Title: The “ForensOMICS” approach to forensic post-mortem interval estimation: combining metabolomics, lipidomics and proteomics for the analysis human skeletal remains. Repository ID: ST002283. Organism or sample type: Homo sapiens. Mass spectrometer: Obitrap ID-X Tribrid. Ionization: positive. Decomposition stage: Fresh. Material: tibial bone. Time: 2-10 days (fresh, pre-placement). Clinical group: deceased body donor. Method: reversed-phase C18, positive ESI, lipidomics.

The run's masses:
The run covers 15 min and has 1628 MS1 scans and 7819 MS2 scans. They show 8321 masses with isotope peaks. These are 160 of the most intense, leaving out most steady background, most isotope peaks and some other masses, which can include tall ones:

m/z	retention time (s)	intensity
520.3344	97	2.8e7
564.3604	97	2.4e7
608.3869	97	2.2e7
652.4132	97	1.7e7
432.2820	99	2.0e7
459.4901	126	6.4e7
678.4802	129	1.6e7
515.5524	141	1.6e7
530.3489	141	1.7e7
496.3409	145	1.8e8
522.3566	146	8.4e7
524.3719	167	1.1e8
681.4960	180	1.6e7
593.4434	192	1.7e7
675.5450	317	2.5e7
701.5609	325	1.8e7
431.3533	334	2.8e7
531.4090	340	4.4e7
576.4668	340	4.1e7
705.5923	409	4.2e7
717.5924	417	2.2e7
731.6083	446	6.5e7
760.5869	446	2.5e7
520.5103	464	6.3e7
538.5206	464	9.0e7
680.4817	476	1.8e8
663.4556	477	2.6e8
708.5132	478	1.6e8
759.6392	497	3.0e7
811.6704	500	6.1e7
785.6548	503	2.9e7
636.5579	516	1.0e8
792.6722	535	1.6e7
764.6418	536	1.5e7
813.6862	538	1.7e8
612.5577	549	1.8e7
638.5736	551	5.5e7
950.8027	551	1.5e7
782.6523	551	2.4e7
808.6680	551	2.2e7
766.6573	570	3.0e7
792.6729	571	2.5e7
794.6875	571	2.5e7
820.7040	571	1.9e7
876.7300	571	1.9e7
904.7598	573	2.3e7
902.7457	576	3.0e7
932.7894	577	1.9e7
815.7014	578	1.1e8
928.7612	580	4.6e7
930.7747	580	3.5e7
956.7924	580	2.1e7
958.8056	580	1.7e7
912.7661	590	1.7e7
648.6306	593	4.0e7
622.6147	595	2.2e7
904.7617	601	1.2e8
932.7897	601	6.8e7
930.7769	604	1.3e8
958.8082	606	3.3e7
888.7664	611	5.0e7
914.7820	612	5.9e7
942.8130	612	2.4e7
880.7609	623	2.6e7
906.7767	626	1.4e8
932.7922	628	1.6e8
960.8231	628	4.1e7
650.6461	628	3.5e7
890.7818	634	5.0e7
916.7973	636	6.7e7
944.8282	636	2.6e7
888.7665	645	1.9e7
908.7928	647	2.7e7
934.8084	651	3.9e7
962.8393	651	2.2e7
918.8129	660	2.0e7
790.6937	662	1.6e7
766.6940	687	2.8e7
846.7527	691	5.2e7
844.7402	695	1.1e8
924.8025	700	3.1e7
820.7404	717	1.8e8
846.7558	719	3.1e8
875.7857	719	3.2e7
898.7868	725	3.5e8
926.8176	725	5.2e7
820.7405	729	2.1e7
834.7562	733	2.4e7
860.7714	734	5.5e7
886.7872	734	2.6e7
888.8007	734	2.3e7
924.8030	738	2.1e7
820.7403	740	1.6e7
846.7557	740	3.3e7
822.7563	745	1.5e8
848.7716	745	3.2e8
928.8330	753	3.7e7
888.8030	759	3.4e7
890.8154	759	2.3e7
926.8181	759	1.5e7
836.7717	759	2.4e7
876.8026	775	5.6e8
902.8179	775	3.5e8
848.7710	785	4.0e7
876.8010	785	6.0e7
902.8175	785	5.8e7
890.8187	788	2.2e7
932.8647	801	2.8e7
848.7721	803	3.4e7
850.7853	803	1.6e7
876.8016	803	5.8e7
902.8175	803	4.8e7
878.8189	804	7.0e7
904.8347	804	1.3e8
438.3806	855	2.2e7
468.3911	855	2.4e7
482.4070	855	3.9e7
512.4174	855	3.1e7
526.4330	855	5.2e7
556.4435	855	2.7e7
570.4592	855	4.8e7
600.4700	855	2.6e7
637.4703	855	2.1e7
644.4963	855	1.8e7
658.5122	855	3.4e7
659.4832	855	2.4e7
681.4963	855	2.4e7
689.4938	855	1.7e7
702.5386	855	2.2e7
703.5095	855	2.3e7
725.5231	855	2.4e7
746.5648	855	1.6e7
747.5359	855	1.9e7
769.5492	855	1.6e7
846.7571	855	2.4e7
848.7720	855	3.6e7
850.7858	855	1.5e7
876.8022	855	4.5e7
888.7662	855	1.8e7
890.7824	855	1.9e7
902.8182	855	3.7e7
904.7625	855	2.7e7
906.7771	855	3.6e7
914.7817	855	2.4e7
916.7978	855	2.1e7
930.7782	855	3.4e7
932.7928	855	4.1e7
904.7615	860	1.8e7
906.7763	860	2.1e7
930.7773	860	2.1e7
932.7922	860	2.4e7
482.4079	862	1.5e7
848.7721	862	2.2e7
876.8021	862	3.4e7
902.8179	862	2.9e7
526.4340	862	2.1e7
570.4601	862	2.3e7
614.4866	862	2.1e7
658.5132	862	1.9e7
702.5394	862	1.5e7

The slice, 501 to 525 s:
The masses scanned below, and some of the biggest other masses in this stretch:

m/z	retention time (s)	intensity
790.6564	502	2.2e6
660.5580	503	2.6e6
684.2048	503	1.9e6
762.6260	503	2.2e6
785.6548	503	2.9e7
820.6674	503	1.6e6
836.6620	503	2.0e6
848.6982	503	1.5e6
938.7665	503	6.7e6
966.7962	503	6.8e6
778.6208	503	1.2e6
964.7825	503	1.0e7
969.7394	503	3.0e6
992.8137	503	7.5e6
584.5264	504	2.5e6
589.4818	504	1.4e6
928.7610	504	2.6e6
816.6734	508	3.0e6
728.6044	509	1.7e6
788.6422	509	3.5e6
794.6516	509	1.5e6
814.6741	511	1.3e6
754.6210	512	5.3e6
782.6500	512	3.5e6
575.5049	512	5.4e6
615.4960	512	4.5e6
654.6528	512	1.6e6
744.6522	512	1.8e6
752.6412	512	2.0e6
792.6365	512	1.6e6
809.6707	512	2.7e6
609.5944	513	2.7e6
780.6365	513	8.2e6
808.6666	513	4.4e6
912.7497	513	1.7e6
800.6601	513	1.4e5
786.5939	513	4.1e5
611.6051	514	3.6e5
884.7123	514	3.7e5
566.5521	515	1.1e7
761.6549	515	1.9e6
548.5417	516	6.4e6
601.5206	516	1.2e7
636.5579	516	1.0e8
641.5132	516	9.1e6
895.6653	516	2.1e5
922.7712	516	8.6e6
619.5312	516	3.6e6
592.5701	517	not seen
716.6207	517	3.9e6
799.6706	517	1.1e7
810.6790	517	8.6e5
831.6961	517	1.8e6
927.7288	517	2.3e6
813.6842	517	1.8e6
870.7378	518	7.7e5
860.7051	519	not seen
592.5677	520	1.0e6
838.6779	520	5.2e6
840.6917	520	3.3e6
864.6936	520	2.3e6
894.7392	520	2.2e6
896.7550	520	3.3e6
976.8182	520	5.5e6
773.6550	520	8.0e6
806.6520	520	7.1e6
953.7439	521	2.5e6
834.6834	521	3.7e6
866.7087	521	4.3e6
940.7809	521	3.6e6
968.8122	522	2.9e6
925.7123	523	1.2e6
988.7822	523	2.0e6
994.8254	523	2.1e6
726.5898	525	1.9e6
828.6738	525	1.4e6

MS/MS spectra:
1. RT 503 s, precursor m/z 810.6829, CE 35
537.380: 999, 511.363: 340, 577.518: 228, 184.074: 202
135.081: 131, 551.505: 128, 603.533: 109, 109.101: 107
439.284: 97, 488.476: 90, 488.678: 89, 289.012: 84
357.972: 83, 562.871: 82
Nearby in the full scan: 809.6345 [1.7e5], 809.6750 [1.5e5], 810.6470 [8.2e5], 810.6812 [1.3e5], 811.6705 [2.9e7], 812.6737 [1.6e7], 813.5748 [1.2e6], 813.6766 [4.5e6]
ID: Ion formula probably C48H92NO8+. A better scan would help confirm this. (p = 0.78) The spectrum may be mixed.
Assigned peaks: 603.533 C39H71O4+ | 577.518 C37H69O4+ | 551.505 C35H67O4+ | 511.363 C29H51O7+ | 439.284 C28H39O4+ | 135.081 C9H11O+ | 109.101 C8H13+

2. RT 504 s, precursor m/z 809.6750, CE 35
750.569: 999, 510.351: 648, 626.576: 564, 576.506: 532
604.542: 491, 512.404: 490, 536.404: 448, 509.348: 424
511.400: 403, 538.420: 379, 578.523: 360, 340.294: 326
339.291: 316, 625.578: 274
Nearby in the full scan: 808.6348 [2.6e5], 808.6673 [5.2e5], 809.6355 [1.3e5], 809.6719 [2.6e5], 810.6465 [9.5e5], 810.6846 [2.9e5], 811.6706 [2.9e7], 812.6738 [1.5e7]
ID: No confident formula. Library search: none.

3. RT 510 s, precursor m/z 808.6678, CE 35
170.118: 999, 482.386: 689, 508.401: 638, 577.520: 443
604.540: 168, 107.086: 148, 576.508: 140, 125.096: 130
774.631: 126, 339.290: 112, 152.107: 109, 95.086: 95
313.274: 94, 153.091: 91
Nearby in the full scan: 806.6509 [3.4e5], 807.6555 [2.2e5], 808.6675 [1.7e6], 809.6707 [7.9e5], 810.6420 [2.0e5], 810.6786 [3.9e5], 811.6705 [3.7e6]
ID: Ion formula probably C48H90NO8+. (p = 0.55).
Assigned peaks: 577.520 C37H69O4+ | 508.401 C30H54NO5+ | 482.386 C28H52NO5+ | 339.290 C21H39O3+ | 313.274 C19H37O3+ | 170.118 C9H16NO2+ | 153.091 C9H13O2+ | 152.107 C9H14NO+ | 125.096 C8H13O+ | 107.086 C8H11+ | 95.086 C7H11+

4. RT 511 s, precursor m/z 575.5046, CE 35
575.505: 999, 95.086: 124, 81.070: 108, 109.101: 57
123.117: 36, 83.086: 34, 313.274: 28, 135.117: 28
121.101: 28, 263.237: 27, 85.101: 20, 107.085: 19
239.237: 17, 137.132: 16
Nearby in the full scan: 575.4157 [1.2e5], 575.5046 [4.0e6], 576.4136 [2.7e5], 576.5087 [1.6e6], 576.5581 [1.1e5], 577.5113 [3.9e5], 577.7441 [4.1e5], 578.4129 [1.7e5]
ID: Ion formula probably C37H67O4+. The call may need more than this one scan. (p = 0.81).
Assigned peaks: 575.505 C37H67O4+ precursor | 313.274 C19H37O3+ | 263.237 C18H31O+ | 239.237 C16H31O+ | 137.132 C10H17+ | 135.117 C10H15+ | 123.117 C9H15+ | 121.101 C9H13+ | 109.101 C8H13+ | 107.085 C8H11+ | 95.086 C7H11+ | 85.101 C6H13+ | 83.086 C6H11+ | 81.070 C6H9+

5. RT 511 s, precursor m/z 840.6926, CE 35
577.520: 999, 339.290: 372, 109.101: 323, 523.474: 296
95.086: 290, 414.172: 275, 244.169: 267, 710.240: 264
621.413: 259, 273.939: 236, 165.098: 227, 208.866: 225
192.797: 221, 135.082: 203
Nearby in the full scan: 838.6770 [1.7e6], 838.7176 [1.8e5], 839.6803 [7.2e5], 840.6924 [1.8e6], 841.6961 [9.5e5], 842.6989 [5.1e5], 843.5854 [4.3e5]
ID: Small ions: 109.101 C8H13+, 95.086 C7H11+. No confident formula. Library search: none.

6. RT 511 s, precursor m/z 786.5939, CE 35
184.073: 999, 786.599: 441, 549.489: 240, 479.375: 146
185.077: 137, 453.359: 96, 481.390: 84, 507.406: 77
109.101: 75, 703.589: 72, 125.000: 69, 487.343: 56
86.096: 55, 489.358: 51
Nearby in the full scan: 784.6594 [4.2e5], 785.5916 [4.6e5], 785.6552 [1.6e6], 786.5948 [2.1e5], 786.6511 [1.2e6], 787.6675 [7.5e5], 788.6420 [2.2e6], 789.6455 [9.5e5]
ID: Small ions: 109.101 C8H13+, 86.096 C5H12N+. No confident formula. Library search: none. The spectrum may be mixed.

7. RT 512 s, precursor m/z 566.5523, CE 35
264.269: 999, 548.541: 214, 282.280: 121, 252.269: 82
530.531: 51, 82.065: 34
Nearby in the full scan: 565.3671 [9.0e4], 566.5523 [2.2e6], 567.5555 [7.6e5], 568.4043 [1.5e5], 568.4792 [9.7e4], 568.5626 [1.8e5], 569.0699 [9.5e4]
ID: The fragments point to ceramide: Cer 18:1;O2/18:0, C36H71NO3, [M+H]+.
Assigned peaks: 548.541 C36H70NO2+ (loss of H2O) | 530.531 C36H68NO+ (loss of 2 H2O) | 282.280 C18H36NO+ | 264.269 C18H34N+ | 252.269 C17H34N+

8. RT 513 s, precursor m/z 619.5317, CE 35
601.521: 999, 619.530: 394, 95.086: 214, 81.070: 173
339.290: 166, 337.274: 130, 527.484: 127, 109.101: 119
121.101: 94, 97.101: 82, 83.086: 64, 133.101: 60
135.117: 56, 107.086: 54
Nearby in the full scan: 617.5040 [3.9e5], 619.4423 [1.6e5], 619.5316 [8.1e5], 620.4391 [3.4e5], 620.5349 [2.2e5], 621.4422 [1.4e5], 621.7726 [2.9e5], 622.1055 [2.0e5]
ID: Ion formula C39H71O5+; adduct and structure open. (p = 0.96).
Assigned peaks: 619.530 C39H71O5+ precursor | 601.521 C39H69O4+ (loss of H2O) | 527.484 C36H63O2+ (loss of C3H8O3) | 339.290 C21H39O3+ | 337.274 C21H37O3+ | 135.117 C10H15+ | 121.101 C9H13+ | 109.101 C8H13+ | 107.086 C8H11+ | 97.101 C7H13+ | 95.086 C7H11+ | 83.086 C6H11+ | 81.070 C6H9+

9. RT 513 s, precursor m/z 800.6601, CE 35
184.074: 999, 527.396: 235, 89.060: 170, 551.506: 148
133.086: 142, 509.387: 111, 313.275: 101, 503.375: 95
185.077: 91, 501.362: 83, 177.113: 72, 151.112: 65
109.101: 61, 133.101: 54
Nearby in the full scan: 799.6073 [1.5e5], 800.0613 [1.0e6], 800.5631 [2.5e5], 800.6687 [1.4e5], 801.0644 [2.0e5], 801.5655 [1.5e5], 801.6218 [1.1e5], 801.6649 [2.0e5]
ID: Small ions: 151.112 C10H15O+, 109.101 C8H13+, 89.060 C4H9O2+. Possible markers: 89.060 (polyethylene glycol unit). No confident formula. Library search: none.

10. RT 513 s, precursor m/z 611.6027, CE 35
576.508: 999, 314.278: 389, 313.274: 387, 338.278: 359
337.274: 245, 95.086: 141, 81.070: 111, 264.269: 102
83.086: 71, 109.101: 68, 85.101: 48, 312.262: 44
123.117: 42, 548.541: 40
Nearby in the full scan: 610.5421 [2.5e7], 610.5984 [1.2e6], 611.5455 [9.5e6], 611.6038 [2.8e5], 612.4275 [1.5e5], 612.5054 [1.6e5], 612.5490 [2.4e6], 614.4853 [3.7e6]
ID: Small ions: 109.101 C8H13+, 95.086 C7H11+, 83.086 C6H11+, 81.070 C6H9+. No confident formula. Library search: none. The spectrum may be mixed.

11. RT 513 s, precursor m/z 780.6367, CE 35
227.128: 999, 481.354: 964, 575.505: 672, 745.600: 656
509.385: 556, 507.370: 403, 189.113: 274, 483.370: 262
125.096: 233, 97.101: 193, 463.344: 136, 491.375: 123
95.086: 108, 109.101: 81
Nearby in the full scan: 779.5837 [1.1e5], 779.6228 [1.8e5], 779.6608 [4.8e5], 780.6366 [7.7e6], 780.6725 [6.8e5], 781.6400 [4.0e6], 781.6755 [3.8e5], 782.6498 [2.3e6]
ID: Ion formula probably C46H86NO8+.
Assigned peaks: 745.600 C46H81O7+ (loss of H2O + NH3) | 575.505 C37H67O4+ | 509.385 C30H53O6+ | 507.370 C30H51O6+ | 491.375 C30H51O5+ | 483.370 C28H51O6+ | 481.354 C28H49O6+ | 463.344 C28H47O5+ | 227.128 C12H19O4+ | 189.113 C9H17O4+ | 125.096 C8H13O+ | 109.101 C8H13+ | 97.101 C7H13+ | 95.086 C7H11+

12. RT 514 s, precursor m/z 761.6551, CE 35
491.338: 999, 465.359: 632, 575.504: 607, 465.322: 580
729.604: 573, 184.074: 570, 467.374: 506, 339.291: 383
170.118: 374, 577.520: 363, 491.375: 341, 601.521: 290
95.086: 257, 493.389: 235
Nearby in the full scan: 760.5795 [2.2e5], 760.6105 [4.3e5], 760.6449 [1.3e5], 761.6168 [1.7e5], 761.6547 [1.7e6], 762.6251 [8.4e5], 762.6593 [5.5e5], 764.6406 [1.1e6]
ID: [M+H]+ of SM 38:0;O2, C43H89N2O6P (rule-based lipid annotation).
Assigned peaks: 339.291 C21H39O3+ | 184.074 C5H15NO4P+ | 170.118 C9H16NO2+ | 95.086 C7H11+

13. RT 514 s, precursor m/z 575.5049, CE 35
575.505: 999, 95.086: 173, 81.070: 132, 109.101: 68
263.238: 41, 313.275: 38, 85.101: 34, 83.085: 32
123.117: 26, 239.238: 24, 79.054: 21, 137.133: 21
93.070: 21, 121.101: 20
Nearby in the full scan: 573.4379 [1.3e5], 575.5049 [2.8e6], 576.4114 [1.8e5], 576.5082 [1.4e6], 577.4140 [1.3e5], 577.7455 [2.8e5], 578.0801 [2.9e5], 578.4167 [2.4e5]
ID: Comes out with scan 11, whose fragments include this mass, so it may be a piece broken off in the ion source. From this scan alone: Ion formula C37H67O4+; adduct and structure open. (p = 0.99). Likely class: Glycerolipids.
Assigned peaks: 575.505 C37H67O4+ precursor | 313.275 C19H37O3+ | 263.238 C18H31O+ | 239.238 C16H31O+ | 137.133 C10H17+ | 123.117 C9H15+ | 121.101 C9H13+ | 109.101 C8H13+ | 95.086 C7H11+ | 93.070 C7H9+ | 85.101 C6H13+ | 83.085 C6H11+ | 81.070 C6H9+ | 79.054 C6H7+

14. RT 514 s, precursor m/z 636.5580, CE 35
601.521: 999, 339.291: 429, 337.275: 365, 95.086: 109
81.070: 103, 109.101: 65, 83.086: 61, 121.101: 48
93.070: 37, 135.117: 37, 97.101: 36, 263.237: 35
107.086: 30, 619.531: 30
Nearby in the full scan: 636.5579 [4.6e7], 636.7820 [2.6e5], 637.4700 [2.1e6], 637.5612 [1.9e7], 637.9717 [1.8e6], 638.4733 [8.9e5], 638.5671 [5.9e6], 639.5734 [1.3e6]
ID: Elutes with scan 8, and together they fit one molecule, C39H70O5, as [M+H]+ there and [M+NH4]+ here. [M+NH4]+ of DG 18:1_18:2, C39H70O5 (rule-based lipid annotation).
Assigned peaks: 601.521 C39H69O4+ (loss of H2O + NH3) | 339.291 C21H39O3+ | 337.275 C21H37O3+ | 121.101 C9H13+ | 109.101 C8H13+ | 95.086 C7H11+ | 83.086 C6H11+ | 81.070 C6H9+

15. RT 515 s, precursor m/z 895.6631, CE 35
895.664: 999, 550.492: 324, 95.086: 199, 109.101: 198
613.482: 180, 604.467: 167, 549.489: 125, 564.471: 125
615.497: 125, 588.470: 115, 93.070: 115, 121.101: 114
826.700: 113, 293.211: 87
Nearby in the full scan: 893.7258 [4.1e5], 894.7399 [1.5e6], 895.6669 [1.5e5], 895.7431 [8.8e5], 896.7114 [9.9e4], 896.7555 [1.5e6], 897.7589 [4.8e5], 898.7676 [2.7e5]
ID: Small ions: 121.101 C9H13+, 109.101 C8H13+, 95.086 C7H11+, 93.070 C7H9+. No confident formula. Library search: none. The spectrum may be mixed.

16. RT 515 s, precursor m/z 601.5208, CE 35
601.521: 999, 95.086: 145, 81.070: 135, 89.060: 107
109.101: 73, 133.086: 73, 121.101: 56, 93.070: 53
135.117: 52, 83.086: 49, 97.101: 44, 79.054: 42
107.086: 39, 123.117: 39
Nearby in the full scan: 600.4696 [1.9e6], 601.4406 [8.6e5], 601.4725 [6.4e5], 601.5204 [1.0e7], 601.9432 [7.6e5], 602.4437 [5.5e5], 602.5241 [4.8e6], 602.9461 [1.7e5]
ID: Appears at about the same time as scan 14, whose fragments include this mass, so it may be a piece broken off in the ion source. Going by this scan only: Ion formula probably C39H69O4+. (p = 0.57).
Assigned peaks: 601.521 C39H69O4+ precursor | 135.117 C10H15+ | 123.117 C9H15+ | 121.101 C9H13+ | 109.101 C8H13+ | 107.086 C8H11+ | 97.101 C7H13+ | 95.086 C7H11+ | 93.070 C7H9+ | 83.086 C6H11+ | 81.070 C6H9+ | 79.054 C6H7+

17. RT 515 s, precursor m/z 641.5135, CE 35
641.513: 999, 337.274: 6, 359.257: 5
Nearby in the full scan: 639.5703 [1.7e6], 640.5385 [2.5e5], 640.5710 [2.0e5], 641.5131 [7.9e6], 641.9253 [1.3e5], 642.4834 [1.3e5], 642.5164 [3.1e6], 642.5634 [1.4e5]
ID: Elutes with scan 14, and together they fit one molecule, C39H70O5, as [M+NH4]+ there and [M+Na]+ here. That would make the ion C39H70NaO5+.
Assigned peaks: 641.513 C39H70NaO5+ precursor | 359.257 C21H36NaO3+ | 337.274 C21H37O3+

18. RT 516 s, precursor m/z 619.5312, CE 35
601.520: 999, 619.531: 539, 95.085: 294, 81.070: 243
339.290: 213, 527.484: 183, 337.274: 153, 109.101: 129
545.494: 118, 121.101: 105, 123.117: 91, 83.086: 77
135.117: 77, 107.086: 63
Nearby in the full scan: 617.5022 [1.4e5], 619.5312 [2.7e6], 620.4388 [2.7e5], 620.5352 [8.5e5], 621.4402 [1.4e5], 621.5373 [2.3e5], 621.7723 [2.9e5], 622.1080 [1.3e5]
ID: Elutes with scan 14, and together they fit one molecule, C39H70O5, as [M+NH4]+ there and [M+H]+ here. The ion is then C39H71O5+.
Assigned peaks: 619.531 C39H71O5+ precursor | 601.520 C39H69O4+ (loss of H2O) | 545.494 C36H65O3+ (loss of C3H6O2) | 527.484 C36H63O2+ (loss of C3H8O3) | 339.290 C21H39O3+ | 337.274 C21H37O3+ | 135.117 C10H15+ | 123.117 C9H15+ | 121.101 C9H13+ | 109.101 C8H13+ | 107.086 C8H11+ | 95.085 C7H11+ | 83.086 C6H11+ | 81.070 C6H9+

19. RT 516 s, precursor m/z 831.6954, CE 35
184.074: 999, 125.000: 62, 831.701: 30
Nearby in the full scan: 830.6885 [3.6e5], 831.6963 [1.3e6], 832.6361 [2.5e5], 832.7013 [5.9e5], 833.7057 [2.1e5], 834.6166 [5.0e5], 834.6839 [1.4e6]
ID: C47H96N2O7P+; most likely C47H95N2O7P as [M+H]+. No structure assigned. (p = 0.79).
Assigned peaks: 831.701 C47H96N2O7P+ precursor | 184.074 C5H15NO4P+ | 125.000 C2H6O4P+

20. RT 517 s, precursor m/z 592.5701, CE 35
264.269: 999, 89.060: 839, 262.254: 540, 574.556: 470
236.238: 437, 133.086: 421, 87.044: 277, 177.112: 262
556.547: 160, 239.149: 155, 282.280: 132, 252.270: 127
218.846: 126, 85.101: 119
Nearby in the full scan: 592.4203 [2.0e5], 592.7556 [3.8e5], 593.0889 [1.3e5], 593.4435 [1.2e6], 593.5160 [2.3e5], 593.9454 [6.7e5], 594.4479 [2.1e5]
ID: ceramide; Cer 38:2;O2; C38H73NO3; [M+H]+. Sum composition; the individual chains are not resolved.
Assigned peaks: 574.556 C38H72NO2+ (loss of H2O) | 556.547 C38H70NO+ (loss of 2 H2O) | 282.280 C18H36NO+ | 264.269 C18H34N+ | 262.254 C18H32N+ | 252.270 C17H34N+ | 236.238 C16H30N+ | 87.044 C4H7O2+ | 85.101 C6H13+

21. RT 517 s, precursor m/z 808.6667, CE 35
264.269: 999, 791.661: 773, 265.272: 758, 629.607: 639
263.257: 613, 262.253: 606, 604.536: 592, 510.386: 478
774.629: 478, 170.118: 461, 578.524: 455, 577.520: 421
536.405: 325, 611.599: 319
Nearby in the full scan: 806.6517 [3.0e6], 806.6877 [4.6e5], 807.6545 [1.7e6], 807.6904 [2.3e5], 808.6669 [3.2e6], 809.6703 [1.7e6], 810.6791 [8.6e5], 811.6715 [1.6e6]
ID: hexosylceramide; HexCer 42:3;O2; C48H89NO8; [M+H]+.
Assigned peaks: 791.661 C48H89NO7+• | 629.607 C39H81O5+ | 611.599 C39H79O4+ | 577.520 C37H69O4+ | 264.269 C18H34N+ | 262.253 C18H32N+ | 170.118 C9H16NO2+

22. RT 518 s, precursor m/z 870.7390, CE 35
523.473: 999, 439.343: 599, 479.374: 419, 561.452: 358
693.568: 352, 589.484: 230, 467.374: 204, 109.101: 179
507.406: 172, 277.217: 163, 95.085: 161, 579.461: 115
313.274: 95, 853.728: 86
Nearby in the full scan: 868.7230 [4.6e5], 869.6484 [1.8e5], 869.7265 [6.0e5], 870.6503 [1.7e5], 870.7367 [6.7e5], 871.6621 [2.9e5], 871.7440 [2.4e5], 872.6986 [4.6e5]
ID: Small ions: 109.101 C8H13+, 95.085 C7H11+. No confident formula. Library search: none.

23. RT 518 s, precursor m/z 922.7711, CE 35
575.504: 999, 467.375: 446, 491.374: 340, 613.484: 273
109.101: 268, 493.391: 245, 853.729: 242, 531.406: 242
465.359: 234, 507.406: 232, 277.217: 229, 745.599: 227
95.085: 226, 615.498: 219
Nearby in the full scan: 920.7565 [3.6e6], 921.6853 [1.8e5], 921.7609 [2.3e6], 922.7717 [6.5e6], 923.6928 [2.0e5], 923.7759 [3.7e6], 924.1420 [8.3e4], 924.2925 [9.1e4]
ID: Ion formula probably C55H104NO9+.
Assigned peaks: 575.504 C37H67O4+ | 507.406 C31H55O5+ | 493.391 C30H53O5+ | 491.374 C30H51O5+ | 467.375 C28H51O5+ | 465.359 C28H49O5+ | 277.217 C18H29O2+ | 109.101 C8H13+ | 95.085 C7H11+

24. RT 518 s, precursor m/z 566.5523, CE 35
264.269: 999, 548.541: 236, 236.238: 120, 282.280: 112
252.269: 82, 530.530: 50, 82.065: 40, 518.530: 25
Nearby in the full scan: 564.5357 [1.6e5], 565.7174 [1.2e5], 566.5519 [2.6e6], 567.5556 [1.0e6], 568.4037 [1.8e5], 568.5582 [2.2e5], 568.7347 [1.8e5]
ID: [M+H]+ of Cer 18:1;O2/18:0, C36H71NO3 (rule-based lipid annotation).
Assigned peaks: 548.541 C36H70NO2+ (loss of H2O) | 530.530 C36H68NO+ (loss of 2 H2O) | 282.280 C18H36NO+ | 264.269 C18H34N+ | 252.269 C17H34N+ | 236.238 C16H30N+

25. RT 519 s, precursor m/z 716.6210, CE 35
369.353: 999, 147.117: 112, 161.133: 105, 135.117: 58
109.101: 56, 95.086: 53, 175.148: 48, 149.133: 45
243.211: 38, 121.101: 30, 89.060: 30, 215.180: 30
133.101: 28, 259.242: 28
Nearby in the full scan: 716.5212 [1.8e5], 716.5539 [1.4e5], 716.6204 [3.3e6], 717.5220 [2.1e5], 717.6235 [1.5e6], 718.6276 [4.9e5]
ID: Best formula C45H78O5 as [M+NH4]+; not identified further.
Assigned peaks: 369.353 C27H45+ | 175.148 C13H19+ | 161.133 C12H17+ | 149.133 C11H17+ | 147.117 C11H15+ | 135.117 C10H15+ | 109.101 C8H13+ | 95.086 C7H11+

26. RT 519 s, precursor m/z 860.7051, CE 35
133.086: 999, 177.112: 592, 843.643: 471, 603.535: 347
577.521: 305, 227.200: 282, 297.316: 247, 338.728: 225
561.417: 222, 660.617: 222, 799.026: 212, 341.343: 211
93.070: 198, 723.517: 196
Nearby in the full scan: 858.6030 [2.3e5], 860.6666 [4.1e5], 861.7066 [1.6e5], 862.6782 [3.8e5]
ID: Small ions: 93.070 C7H9+. No confident formula. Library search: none.

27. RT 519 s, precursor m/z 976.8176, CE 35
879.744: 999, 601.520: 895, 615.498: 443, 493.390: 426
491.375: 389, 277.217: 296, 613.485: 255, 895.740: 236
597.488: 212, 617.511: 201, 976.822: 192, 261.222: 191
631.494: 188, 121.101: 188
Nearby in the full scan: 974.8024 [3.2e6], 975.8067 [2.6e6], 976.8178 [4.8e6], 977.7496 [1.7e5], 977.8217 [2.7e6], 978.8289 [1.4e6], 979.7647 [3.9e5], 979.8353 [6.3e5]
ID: Ion formula probably C59H110NO9+.
Assigned peaks: 976.822 C59H110NO9+ precursor | 895.740 C57H99O7+ | 879.744 C57H99O6+ | 631.494 C39H67O6+ | 615.498 C39H67O5+ | 601.520 C39H69O4+ | 493.390 C30H53O5+ | 491.375 C30H51O5+ | 277.217 C18H29O2+ | 261.222 C18H29O+ | 121.101 C9H13+

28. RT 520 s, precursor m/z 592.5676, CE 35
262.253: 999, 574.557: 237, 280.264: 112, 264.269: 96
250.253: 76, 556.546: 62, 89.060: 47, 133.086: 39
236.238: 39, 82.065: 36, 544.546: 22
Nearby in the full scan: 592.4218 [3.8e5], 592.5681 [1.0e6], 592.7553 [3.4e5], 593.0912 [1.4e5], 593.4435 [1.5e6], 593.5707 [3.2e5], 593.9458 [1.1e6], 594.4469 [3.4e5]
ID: Tentatively the lipid Cer 38:2;O2 (C38H73NO3, [M+H]+). (p = 0.69).
Assigned peaks: 574.557 C38H72NO2+ (loss of H2O) | 556.546 C38H70NO+ (loss of 2 H2O) | 280.264 C18H34NO+ | 264.269 C18H34N+ | 262.253 C18H32N+ | 250.253 C17H32N+

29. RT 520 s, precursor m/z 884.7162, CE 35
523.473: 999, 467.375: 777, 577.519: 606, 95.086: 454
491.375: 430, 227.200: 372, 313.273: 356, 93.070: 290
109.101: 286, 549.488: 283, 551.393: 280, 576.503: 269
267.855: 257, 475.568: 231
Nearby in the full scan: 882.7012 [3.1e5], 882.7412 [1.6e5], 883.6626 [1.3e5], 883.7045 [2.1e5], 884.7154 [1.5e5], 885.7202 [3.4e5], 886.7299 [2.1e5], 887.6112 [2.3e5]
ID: Small ions: 109.101 C8H13+, 95.086 C7H11+, 93.070 C7H9+. No confident formula. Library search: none.

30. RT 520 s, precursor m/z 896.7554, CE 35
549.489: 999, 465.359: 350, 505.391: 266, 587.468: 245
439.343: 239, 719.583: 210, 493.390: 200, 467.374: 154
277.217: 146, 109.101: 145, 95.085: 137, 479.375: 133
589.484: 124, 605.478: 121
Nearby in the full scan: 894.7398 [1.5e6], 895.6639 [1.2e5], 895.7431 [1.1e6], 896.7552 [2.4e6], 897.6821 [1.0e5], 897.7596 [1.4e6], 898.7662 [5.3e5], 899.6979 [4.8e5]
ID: Small ions: 109.101 C8H13+, 95.085 C7H11+. No confident formula. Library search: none.

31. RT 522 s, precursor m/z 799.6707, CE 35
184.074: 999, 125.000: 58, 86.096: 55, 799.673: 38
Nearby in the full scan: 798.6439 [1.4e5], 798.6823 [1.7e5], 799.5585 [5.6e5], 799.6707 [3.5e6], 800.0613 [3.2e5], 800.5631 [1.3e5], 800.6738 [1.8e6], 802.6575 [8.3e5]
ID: Lipid SM 41:2;O2 (C46H91N2O6P, [M+H]+); chains and positions are not fixed. (p = 0.97).
Assigned peaks: 799.673 C46H92N2O6P+ precursor | 184.074 C5H15NO4P+ | 125.000 C2H6O4P+ | 86.096 C5H12N+

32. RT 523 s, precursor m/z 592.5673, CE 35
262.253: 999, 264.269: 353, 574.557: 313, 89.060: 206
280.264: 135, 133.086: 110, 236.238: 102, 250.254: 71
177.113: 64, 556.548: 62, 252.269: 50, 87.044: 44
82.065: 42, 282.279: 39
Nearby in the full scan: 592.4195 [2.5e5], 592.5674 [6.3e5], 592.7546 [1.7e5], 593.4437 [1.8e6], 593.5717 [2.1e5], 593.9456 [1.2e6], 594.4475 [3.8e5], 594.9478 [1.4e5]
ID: Lipid: Cer 38:2;O2 (C38H73NO3, [M+H]+).
Assigned peaks: 574.557 C38H72NO2+ (loss of H2O) | 280.264 C18H34NO+ | 264.269 C18H34N+ | 262.253 C18H32N+ | 252.269 C17H34N+ | 250.254 C17H32N+ | 236.238 C16H30N+ | 87.044 C4H7O2+ | 82.065 C5H8N+

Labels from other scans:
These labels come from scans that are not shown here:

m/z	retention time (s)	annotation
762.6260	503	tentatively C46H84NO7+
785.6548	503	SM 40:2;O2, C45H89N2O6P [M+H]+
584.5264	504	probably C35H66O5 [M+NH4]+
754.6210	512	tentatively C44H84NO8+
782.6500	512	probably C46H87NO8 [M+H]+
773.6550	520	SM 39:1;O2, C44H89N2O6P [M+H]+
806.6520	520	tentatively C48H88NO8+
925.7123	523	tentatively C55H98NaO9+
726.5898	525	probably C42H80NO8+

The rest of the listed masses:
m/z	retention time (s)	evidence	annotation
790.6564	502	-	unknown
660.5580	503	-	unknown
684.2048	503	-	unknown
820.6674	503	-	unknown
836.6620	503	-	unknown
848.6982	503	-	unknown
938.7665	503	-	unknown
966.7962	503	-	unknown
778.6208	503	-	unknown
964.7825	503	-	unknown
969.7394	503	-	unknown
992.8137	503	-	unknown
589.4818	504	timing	probably [M+Na]+ of the molecule that gives 584.5264 (C35H66O5)
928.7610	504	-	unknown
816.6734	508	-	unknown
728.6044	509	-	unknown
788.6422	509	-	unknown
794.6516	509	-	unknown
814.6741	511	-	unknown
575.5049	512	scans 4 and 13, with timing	C37H67O4+, probably an in-source fragment of the molecule that gives 780.6365 (tentatively C46H86NO8+)
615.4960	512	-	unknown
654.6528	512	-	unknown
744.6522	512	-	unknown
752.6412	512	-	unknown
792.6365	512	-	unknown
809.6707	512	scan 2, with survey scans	probably an isotope peak of 808.6666
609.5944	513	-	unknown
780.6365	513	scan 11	tentatively C46H86NO8+
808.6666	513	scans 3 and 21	HexCer 42:3;O2, C48H89NO8 [M+H]+
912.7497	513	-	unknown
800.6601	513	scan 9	unknown
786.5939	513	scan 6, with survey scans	probably an isotope peak of 785.5917
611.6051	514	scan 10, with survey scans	probably an isotope peak of 609.5944
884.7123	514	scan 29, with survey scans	probably an isotope peak of 883.7041
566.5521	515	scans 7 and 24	Cer 18:1;O2/18:0, C36H71NO3 [M+H]+
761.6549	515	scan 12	SM 38:0;O2, C43H89N2O6P [M+H]+
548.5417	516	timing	probably [M+H-H2O]+ of the molecule that gives 566.5521 (Cer 18:1;O2/18:0)
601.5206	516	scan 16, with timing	C39H69O4+, probably an in-source fragment of the molecule that gives 636.5579 (DG 18:1_18:2)
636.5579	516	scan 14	DG 18:1_18:2, C39H70O5 [M+NH4]+
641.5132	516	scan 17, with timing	probably [M+Na]+ of the molecule that gives 636.5579 (DG 18:1_18:2)
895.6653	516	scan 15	unknown
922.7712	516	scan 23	tentatively C55H104NO9+
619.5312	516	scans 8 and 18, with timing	probably [M+H]+ of the molecule that gives 636.5579 (DG 18:1_18:2)
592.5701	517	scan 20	Cer 38:2;O2, C38H73NO3 [M+H]+ (not in the survey scan, so doubtful)
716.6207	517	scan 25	probably C45H78O5 [M+NH4]+
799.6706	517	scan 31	SM 41:2;O2, C46H91N2O6P [M+H]+
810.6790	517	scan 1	tentatively C48H92NO8+ (the spectrum may be mixed)
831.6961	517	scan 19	probably C47H95N2O7P [M+H]+
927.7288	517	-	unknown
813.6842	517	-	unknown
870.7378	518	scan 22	unknown
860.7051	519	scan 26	unknown
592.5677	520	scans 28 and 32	Cer 38:2;O2, C38H73NO3 [M+H]+
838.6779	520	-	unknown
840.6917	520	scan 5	unknown
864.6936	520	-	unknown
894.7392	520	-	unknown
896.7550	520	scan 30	unknown
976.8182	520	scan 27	tentatively C59H110NO9+
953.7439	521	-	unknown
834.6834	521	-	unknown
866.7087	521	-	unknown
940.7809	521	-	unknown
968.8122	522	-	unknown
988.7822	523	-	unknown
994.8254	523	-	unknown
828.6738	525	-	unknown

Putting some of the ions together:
- At 504 s, 2 masses probably come from one molecule, C35H66O5: 584.5264 [M+NH4]+ and 589.4818 [M+Na]+.
- At 515 s, 2 masses probably come from one molecule, Cer 18:1;O2/18:0 (C36H71NO3): 566.5521 [M+H]+ and 548.5417 [M+H-H2O]+.
- At 516 s, 4 masses probably come from one molecule, DG 18:1_18:2 (C39H70O5): 636.5579 [M+NH4]+, 619.5312 [M+H]+, 641.5132 [M+Na]+ and 601.5206 fragment.